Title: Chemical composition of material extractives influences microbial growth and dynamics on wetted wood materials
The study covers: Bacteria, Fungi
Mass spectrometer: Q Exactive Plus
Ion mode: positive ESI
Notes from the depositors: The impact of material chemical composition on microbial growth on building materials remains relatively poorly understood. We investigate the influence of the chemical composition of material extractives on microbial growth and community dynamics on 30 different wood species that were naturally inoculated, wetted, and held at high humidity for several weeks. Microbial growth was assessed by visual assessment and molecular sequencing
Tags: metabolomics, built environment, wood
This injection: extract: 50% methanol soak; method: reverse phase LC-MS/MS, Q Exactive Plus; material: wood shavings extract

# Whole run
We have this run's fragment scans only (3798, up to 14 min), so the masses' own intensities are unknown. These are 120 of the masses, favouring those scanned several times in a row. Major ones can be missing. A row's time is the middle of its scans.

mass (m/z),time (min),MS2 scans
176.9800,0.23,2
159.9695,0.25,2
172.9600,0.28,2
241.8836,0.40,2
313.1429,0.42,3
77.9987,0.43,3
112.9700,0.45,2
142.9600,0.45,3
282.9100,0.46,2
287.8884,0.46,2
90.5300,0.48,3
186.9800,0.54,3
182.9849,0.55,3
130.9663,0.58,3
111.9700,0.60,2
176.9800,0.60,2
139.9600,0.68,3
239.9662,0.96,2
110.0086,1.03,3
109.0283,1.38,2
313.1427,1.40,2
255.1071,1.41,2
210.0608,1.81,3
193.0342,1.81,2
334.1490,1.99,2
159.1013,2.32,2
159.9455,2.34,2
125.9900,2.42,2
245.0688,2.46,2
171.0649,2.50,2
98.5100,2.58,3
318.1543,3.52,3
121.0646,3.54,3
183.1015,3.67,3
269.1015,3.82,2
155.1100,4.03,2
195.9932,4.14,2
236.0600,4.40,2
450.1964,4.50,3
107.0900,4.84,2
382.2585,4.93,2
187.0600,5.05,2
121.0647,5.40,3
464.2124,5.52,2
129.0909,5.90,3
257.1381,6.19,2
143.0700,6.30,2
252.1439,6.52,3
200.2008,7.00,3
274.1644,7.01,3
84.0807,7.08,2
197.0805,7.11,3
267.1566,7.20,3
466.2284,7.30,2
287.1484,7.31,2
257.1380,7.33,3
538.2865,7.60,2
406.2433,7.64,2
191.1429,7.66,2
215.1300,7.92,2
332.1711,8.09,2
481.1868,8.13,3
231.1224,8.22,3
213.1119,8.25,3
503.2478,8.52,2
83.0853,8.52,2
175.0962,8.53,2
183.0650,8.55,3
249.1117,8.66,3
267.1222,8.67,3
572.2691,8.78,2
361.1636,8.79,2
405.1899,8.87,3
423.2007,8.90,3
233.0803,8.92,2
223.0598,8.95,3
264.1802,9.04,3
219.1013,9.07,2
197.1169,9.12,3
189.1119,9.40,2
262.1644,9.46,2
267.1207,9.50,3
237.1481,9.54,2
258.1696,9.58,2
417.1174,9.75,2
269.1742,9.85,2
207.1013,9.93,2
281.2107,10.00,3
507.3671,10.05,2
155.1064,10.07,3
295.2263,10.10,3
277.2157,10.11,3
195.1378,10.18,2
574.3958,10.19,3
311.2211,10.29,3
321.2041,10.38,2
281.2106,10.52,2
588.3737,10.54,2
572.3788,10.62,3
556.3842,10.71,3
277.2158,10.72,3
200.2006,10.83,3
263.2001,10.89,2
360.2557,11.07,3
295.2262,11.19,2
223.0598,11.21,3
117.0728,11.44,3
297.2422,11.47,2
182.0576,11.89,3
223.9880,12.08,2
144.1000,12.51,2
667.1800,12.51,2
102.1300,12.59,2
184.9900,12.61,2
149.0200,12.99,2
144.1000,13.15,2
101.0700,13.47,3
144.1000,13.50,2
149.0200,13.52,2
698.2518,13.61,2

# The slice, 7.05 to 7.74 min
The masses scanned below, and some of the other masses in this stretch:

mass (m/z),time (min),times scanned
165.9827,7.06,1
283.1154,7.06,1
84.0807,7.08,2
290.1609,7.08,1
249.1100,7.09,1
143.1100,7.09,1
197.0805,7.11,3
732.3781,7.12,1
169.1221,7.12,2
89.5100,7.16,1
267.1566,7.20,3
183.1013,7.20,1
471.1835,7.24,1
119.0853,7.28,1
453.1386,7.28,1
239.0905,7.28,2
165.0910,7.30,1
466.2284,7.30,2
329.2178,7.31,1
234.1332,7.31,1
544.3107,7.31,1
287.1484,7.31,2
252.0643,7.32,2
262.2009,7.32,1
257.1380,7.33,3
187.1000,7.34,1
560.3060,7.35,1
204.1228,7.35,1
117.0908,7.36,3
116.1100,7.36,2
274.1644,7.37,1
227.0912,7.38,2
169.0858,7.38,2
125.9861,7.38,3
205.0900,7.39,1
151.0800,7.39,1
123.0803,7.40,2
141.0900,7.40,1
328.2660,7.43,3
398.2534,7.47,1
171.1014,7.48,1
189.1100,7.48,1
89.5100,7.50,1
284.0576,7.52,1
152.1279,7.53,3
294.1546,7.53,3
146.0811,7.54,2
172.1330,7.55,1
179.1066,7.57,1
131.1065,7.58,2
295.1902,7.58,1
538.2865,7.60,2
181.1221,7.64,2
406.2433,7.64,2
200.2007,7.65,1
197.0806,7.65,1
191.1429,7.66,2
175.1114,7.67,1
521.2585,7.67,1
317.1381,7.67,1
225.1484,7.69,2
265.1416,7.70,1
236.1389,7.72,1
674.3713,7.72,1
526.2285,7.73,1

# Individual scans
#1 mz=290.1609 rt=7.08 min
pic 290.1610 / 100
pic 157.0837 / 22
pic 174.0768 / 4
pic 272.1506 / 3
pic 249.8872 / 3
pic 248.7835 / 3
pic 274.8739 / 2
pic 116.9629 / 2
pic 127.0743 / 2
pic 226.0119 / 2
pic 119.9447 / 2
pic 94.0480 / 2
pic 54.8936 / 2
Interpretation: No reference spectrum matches. No confident formula. Mass differences fit H2O to 272.1506.

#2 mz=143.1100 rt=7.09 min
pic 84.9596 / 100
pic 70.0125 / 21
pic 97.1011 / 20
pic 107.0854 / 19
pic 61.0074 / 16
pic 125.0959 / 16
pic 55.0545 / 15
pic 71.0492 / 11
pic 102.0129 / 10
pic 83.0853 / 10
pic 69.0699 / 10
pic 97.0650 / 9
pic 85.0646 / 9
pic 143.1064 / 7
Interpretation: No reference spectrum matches. No confident formula.

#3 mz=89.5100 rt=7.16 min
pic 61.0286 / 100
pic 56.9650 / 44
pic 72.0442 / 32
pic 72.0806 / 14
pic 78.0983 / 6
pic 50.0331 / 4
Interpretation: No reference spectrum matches. No confident formula.

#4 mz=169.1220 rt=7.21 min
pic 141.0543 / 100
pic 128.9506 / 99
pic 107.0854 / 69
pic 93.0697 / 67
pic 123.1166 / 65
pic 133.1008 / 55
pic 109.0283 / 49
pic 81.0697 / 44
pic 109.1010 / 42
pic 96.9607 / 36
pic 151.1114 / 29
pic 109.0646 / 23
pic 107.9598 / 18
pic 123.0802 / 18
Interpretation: Likely formula C10H16O2 ([M+H]+, ion C10H17O2+). (p = 0.92).
Assigned peaks:
151.1114: C10H15O+ loss of H2O
133.1008: C10H13+ loss of 2 H2O
123.1166: C9H15+ loss of CH2O2
123.0802: C8H11O+ loss of C2H6O
109.1010: C8H13+ loss of C2H4O2
109.0646: C7H9O+ loss of C3H8O
107.0854: C8H11+ loss of C2H6O2
93.0697: C7H9+ loss of C3H8O2
81.0697: C6H9+ loss of C4H8O2

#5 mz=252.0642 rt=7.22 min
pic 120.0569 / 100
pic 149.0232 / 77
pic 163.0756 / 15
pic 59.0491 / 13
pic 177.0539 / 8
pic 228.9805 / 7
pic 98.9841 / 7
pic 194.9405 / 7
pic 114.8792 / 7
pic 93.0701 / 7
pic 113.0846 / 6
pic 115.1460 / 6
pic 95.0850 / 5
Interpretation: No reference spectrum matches. Candidate ion formulas, none certain: C15H10NO3+ 0.26. Low-mass fragments fit 95.0850 C7H11+, 93.0701 C7H9+, 59.0491 C3H7O+.

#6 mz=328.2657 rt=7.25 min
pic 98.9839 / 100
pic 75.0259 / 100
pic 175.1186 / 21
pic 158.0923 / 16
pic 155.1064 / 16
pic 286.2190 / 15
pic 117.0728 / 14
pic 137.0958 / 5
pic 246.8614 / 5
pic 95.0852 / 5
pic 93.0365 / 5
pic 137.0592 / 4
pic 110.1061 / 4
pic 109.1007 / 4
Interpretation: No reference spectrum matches. No confident formula. Mass differences fit C3H6 to 286.2190.

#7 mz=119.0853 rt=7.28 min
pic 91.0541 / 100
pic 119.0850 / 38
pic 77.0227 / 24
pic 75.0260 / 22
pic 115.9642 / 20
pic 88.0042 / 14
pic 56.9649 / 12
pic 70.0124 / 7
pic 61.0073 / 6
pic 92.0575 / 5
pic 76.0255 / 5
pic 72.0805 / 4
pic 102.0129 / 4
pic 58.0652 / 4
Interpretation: Ion formula C9H11+; adduct and structure open. Possibly formed in the source. (p = 0.96).
Assigned peaks:
119.0850: C9H11+ precursor
91.0541: C7H7+ loss of C2H4

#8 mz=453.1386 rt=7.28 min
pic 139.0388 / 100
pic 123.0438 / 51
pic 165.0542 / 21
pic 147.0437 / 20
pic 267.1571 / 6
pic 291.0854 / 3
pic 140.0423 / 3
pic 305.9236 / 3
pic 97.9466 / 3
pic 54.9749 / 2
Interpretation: Likely formula C21H24O11 ([M+H]+, ion C21H25O11+). (p = 0.97). Class: Flavonoids.
Assigned peaks:
165.0542: C9H9O3+
147.0437: C9H7O2+
139.0388: C7H7O3+
123.0438: C7H7O2+
Ranked candidates for C21H24O11 [M+H]+:
Catechin 7-O-glucopyranoside, OCC1OC(Oc2cc(O)c3c(c2)OC(c2ccc(O)c(O)c2)C(O)C3)C(O)C(O)C1O (0.50)
Catechin-5-O-glucoside, OCC1OC(Oc2cc(O)cc3c2CC(O)C(c2ccc(O)c(O)c2)O3)C(O)C(O)C1O (0.17)
Catechin 4'-O-glucopyranoside, OCC1OC(Oc2ccc(C3Oc4cc(O)cc(O)c4CC3O)cc2O)C(O)C(O)C1O (0.07)
Catechin 3'-glucoside, OCC1OC(Oc2cc(C3Oc4cc(O)cc(O)c4CC3O)ccc2O)C(O)C(O)C1O (0.05)
something else (0.21)

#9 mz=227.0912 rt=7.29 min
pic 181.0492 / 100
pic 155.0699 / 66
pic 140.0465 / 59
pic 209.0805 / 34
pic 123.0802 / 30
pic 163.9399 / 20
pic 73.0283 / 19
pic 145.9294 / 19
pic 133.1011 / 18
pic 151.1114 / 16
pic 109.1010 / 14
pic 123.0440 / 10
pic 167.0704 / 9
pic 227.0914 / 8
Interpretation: Likely formula C11H14O5 ([M+H]+, ion C11H15O5+). (p = 0.95).
Assigned peaks:
227.0914: C11H15O5+ precursor
209.0805: C11H13O4+ loss of H2O
181.0492: C9H9O4+ loss of C2H6O
167.0704: C9H11O3+ loss of C2H4O2
155.0699: C8H11O3+ loss of C3H4O2
140.0465: C7H8O3+•
123.0802: C8H11O+
123.0440: C7H7O2+
109.1010: C8H13+
73.0283: C3H5O2+
Ranked candidates for C11H14O5 [M+H]+:
COc1cc(C(=O)CCO)cc(OC)c1O (0.44)
COc1cc(C(=O)CCO)cc(CO)c1O (0.03)
something else (0.53)

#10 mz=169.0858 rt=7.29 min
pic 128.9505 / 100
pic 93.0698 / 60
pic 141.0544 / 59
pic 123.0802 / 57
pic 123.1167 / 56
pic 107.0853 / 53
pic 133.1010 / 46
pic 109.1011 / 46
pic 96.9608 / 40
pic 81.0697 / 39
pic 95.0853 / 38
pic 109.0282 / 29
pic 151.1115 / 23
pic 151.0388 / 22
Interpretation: Likely formula C9H12O3 ([M+H]+, ion C9H13O3+). (p = 0.77).
Assigned peaks:
141.0544: C7H9O3+ loss of C2H4
123.0802: C8H11O+ loss of CH2O2
109.0282: C6H5O2+ loss of C3H8O
107.0853: C8H11+ loss of CH2O3
95.0853: C7H11+ loss of C2H2O3
93.0698: C7H9+ loss of C2H4O3
81.0697: C6H9+ loss of C3H4O3

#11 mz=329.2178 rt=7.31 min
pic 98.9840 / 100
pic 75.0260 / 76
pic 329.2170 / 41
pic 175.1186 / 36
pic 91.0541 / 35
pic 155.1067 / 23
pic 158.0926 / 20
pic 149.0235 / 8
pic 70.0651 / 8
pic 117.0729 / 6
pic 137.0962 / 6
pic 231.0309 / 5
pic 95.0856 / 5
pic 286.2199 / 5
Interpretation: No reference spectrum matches. No confident formula. Low-mass fragments fit 91.0541 C7H7+, 70.0651 C4H8N+.

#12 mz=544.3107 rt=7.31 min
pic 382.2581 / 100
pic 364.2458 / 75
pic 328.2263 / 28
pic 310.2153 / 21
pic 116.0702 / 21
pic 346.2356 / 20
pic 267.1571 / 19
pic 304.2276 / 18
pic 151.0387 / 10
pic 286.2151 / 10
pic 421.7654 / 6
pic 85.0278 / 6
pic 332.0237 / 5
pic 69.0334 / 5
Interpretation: Likely formula C27H45NO10 ([M+H]+, ion C27H46NO10+). (p = 0.73).
Assigned peaks:
382.2581: C21H36NO5+
346.2356: C21H32NO3+
304.2276: C19H30NO2+
286.2151: C19H28NO+
151.0387: C8H7O3+
116.0702: C5H10NO2+
85.0278: C4H5O2+
69.0334: C4H5O+

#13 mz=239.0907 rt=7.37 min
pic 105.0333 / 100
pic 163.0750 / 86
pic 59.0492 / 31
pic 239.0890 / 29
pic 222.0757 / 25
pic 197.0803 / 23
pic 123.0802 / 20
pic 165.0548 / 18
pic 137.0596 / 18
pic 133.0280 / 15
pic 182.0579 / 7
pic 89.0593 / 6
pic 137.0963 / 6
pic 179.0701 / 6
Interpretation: Level 4: C12H14O5 | [M+H]+.
Assigned peaks:
239.0890: C12H15O5+ precursor
197.0803: C10H13O4+ loss of C2H2O
179.0701: C10H11O3+ loss of C2H4O2
165.0548: C9H9O3+ loss of C3H6O2
163.0750: C10H11O2+ loss of C2H4O3
137.0963: C9H13O+
137.0596: C8H9O2+
133.0280: C8H5O2+
123.0802: C8H11O+
105.0333: C7H5O+
89.0593: C4H9O2+
59.0492: C3H7O+

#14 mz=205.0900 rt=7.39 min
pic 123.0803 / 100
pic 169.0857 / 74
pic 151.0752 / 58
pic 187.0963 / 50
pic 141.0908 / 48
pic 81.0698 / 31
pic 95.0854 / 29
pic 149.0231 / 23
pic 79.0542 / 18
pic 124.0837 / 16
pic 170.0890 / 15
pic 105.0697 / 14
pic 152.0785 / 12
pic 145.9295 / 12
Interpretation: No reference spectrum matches. Candidate ion formulas, none certain: C9H17O3S+ 0.16. Low-mass fragments fit 141.0908 C8H13O2+, 95.0854 C7H11+, 81.0698 C6H9+.

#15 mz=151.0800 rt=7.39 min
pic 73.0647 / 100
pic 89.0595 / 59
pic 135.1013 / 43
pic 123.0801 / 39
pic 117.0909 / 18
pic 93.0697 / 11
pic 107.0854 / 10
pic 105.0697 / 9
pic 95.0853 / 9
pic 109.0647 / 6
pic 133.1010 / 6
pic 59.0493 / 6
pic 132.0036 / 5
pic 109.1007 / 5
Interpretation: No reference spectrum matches. No confident formula. Low-mass fragments fit 117.0909 C6H13O2+, 89.0595 C4H9O2+, 73.0647 C4H9O+, 59.0493 C3H7O+.

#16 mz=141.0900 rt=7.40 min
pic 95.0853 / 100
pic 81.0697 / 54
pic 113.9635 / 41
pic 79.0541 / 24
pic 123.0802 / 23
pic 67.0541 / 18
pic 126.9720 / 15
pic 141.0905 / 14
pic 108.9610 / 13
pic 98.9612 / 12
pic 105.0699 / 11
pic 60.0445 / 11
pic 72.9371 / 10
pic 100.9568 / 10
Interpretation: Ion formula C8H13O2+; adduct and structure open. (p = 1.00).
Assigned peaks:
141.0905: C8H13O2+ precursor
123.0802: C8H11O+ loss of H2O
105.0699: C8H9+ loss of 2 H2O
95.0853: C7H11+ loss of CH2O2
81.0697: C6H9+ loss of C2H4O2
79.0541: C6H7+ loss of C2H6O2
67.0541: C5H7+ loss of C3H6O2

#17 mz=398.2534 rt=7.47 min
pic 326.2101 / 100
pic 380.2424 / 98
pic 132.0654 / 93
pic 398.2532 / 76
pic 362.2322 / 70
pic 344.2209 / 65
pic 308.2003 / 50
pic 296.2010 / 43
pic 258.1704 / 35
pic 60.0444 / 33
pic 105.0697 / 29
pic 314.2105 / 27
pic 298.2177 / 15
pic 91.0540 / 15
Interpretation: Likely formula C21H35NO6 ([M+H]+, ion C21H36NO6+). (p = 0.98).
Assigned peaks:
398.2532: C21H36NO6+ precursor
380.2424: C21H34NO5+ loss of H2O
362.2322: C21H32NO4+ loss of 2 H2O
344.2209: C21H30NO3+ loss of 3 H2O
326.2101: C21H28NO2+
314.2105: C20H28NO2+
308.2003: C21H26NO+
296.2010: C20H26NO+
258.1704: C13H24NO4+
132.0654: C5H10NO3+
105.0697: C8H9+
91.0540: C7H7+
60.0444: C2H6NO+
Ranked candidates for C21H35NO6 [M+H]+:
OCC1NC(C(O)CCCCCCC(O)C(O)Cc2ccccc2)C(O)C1O (in silico) (0.13)
something else (0.87)

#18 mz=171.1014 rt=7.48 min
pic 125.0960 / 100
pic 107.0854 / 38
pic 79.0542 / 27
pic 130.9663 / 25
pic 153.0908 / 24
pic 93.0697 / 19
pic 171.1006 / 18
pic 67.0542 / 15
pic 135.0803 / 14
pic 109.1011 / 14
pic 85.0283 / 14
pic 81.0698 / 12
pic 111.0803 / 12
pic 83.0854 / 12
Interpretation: Ion formula C9H15O3+; adduct and structure open. (p = 1.00).
Assigned peaks:
171.1006: C9H15O3+ precursor
153.0908: C9H13O2+ loss of H2O
135.0803: C9H11O+ loss of 2 H2O
125.0960: C8H13O+ loss of CH2O2
111.0803: C7H11O+ loss of C2H4O2
109.1011: C8H13+ loss of CH2O3
107.0854: C8H11+ loss of CH2O2 + H2O
93.0697: C7H9+ loss of C2H6O3
85.0283: C4H5O2+ loss of C5H10O
83.0854: C6H11+ loss of C3H4O3
81.0698: C6H9+ loss of C3H6O3
79.0542: C6H7+ loss of C3H8O3
67.0542: C5H7+

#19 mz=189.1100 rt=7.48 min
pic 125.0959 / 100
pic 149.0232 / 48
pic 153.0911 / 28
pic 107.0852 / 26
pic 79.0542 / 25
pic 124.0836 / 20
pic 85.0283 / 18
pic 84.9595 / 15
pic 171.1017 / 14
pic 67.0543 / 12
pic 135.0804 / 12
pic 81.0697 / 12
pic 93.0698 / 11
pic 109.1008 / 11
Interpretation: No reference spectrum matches. No confident formula. Low-mass fragments fit 125.0959 C8H13O+, 109.1008 C8H13+, 85.0283 C4H5O2+, 81.0697 C6H9+.

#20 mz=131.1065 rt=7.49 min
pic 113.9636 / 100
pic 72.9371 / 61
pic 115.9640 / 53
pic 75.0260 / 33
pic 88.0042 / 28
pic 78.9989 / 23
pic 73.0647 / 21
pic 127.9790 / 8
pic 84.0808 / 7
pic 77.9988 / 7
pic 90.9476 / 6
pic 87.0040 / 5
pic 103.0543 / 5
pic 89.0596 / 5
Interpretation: Likely formula C7H14O2 ([M+H]+, ion C7H15O2+). Much of the strong signal is not assigned to this ion.

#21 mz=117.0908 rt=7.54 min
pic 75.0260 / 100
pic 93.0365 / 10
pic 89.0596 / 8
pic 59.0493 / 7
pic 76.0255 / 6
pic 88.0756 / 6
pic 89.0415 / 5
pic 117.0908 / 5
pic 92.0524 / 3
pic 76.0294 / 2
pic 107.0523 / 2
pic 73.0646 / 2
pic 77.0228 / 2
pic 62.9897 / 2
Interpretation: Ion formula C6H13O2+; adduct and structure open. Possibly formed in the source. Much of the strong signal is not assigned to this ion.

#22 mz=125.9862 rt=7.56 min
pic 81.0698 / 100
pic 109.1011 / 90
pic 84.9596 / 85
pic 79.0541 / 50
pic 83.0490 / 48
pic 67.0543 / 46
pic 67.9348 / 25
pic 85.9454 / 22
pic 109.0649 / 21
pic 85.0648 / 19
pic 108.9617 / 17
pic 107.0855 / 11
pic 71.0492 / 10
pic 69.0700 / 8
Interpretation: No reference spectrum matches. No confident formula.

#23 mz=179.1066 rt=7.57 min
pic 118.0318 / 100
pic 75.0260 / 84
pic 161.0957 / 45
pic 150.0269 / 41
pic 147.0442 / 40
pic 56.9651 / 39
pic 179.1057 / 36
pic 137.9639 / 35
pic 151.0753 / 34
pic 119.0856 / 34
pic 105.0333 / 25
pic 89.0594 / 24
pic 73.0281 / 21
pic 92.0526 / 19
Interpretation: Likely formula C11H14O2 ([M+H]+, ion C11H15O2+).

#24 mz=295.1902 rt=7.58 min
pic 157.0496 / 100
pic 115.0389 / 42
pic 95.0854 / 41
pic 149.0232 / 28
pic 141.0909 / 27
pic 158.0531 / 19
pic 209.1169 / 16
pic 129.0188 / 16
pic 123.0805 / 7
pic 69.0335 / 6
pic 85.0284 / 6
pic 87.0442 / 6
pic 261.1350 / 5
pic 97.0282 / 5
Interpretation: Ion formula probably C17H27O4+. (p = 0.80).
Assigned peaks:
209.1169: C12H17O3+ loss of C5H10O
157.0496: C7H9O4+
149.0232: C8H5O3+
141.0909: C8H13O2+
129.0188: C5H5O4+
123.0805: C8H11O+
115.0389: C5H7O3+
97.0282: C5H5O2+
95.0854: C7H11+
87.0442: C4H7O2+
85.0284: C4H5O2+
69.0335: C4H5O+

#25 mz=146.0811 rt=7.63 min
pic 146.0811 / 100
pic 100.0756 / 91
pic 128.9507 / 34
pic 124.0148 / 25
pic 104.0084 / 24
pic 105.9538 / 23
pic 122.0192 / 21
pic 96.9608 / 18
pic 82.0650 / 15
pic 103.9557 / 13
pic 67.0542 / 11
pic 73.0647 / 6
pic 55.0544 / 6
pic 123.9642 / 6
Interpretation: Likely formula C6H11NO3 ([M+H]+, ion C6H12NO3+).

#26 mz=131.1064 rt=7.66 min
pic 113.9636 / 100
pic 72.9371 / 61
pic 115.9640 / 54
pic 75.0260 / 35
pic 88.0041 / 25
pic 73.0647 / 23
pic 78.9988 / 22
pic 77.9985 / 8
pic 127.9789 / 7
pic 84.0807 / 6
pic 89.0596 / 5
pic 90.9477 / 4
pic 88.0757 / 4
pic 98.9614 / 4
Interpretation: Likely formula C7H14O2 ([M+H]+, ion C7H15O2+). Much of the strong signal is not assigned to this ion.

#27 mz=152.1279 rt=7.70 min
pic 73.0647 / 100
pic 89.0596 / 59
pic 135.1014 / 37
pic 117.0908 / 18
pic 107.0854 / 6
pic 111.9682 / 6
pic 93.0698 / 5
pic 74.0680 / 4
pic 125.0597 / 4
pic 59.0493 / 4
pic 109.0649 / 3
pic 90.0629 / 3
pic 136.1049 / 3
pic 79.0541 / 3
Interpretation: [M+NH4]+ of C6H14O3; a weak lead is 2-(2-Ethoxyethoxy)ethanol, CCOCCOCCO or something close to it. (p = 0.51). Class: Organooxygen compounds.
Assigned peaks:
135.1014: C6H15O3+ loss of NH3
117.0908: C6H13O2+ loss of H2O + NH3
89.0596: C4H9O2+
73.0647: C4H9O+
Ranked candidates for C6H14O3 [M+NH4]+:
2-(2-Ethoxyethoxy)ethanol, CCOCCOCCO (0.39)
something else (0.61)

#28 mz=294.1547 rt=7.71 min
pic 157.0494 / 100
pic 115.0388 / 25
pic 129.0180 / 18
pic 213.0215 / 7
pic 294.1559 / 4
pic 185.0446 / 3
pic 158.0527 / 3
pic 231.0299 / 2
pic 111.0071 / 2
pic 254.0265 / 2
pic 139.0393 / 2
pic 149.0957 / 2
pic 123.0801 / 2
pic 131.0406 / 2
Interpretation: Likely Triethyl citrate, CCOC(=O)CC(O)(CC(=O)OCC)C(=O)OCC or a close isomer (C12H20O7, [M+NH4]+). (p = 0.75).
Assigned peaks:
294.1559: C12H24NO7+ precursor
157.0494: C7H9O4+
129.0180: C5H5O4+
115.0388: C5H7O3+
Ranked candidates for C12H20O7 [M+NH4]+:
Triethyl citrate, CCOC(=O)CC(O)(CC(=O)OCC)C(=O)OCC (0.43)
something else (0.57)

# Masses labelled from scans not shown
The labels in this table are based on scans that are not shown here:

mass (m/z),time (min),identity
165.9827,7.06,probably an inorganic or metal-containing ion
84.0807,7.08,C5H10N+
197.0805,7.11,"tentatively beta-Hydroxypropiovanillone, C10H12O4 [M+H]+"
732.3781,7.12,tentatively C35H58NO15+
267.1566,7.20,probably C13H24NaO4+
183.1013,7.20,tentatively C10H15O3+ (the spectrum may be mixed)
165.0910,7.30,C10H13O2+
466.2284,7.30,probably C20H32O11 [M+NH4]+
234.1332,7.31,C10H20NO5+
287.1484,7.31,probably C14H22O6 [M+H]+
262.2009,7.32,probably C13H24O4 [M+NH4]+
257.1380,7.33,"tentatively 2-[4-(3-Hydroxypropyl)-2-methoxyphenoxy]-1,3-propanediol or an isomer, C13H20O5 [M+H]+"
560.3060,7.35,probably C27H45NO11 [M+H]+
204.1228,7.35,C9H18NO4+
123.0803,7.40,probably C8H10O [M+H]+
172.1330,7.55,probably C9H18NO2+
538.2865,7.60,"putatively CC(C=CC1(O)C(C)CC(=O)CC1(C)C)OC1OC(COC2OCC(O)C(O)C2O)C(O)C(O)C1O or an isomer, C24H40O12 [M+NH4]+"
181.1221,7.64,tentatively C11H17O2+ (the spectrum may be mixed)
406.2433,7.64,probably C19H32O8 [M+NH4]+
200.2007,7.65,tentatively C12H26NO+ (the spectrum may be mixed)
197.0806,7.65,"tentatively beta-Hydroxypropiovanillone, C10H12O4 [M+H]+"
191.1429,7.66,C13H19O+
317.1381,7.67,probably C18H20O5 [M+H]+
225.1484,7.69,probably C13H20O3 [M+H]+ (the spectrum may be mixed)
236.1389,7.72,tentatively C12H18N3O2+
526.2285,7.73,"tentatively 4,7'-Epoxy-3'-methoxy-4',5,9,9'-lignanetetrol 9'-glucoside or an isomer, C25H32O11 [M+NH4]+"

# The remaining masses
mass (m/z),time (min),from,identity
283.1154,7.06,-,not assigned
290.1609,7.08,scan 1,not assigned
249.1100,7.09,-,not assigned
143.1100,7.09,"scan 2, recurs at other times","not assigned (perhaps background, or a peak's tail)"
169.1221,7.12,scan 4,probably C10H16O2 [M+H]+
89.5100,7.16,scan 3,not assigned
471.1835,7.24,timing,probably [M+Na]+ of the molecule that gives 466.2284 (C20H32O11)
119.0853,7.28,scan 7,C9H11+
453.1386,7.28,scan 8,probably C21H24O11 [M+H]+
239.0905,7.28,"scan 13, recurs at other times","probably C12H14O5 [M+H]+ (perhaps background, or a peak's tail)"
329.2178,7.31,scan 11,not assigned
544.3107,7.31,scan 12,probably C27H45NO10 [M+H]+
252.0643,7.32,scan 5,not assigned
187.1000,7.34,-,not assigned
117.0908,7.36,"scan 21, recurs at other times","probably C6H13O2+ (the spectrum may be mixed) (perhaps background, or a peak's tail)"
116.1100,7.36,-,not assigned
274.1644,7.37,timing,probably [M+NH4]+ of the molecule that gives 257.1380 (C13H20O5)
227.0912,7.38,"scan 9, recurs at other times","probably C11H14O5 [M+H]+ (perhaps background, or a peak's tail)"
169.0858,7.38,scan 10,probably C9H12O3 [M+H]+
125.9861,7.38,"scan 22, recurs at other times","not assigned (perhaps background, or a peak's tail)"
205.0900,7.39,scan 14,not assigned
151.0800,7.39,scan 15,not assigned
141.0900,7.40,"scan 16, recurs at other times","C8H13O2+ (perhaps background, or a peak's tail)"
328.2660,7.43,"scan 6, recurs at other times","not assigned (perhaps background, or a peak's tail)"
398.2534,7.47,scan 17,probably C21H35NO6 [M+H]+
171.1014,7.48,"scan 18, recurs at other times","C9H15O3+ (perhaps background, or a peak's tail)"
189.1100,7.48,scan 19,not assigned
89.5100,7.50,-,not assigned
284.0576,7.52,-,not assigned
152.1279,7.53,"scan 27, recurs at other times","tentatively 2-(2-Ethoxyethoxy)ethanol or an isomer, C6H14O3 [M+NH4]+, usually a lab contaminant (perhaps background, or a peak's tail)"
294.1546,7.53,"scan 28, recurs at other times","likely Triethyl citrate or an isomer, C12H20O7 [M+NH4]+, usually a lab contaminant (perhaps background, or a peak's tail)"
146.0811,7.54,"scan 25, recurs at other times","probably C6H11NO3 [M+H]+ (perhaps background, or a peak's tail)"
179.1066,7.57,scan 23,probably C11H14O2 [M+H]+
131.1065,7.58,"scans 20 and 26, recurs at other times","probably C7H14O2 [M+H]+ (the spectrum may be mixed) (perhaps background, or a peak's tail)"
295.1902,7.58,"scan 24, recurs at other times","tentatively C17H27O4+ (perhaps background, or a peak's tail)"
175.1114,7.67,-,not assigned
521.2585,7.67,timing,probably [M+H]+ of the molecule that gives 538.2865 (C24H40O12)
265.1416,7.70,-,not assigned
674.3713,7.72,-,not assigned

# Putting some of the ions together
- At 7.30 min, 2 masses probably come from one molecule, C20H32O11: 466.2284 [M+NH4]+ and 471.1835 [M+Na]+.
- At 7.33 min, 2 masses probably come from one molecule, tentatively 2-[4-(3-Hydroxypropyl)-2-methoxyphenoxy]-1,3-propanediol or an isomer (C13H20O5): 257.1380 [M+H]+ and 274.1644 [M+NH4]+.
- At 7.60 min, 2 masses probably come from one molecule, putatively CC(C=CC1(O)C(C)CC(=O)CC1(C)C)OC1OC(COC2OCC(O)C(O)C2O)C(O)C(O)C1O or an isomer (C24H40O12): 538.2865 [M+NH4]+ and 521.2585 [M+H]+.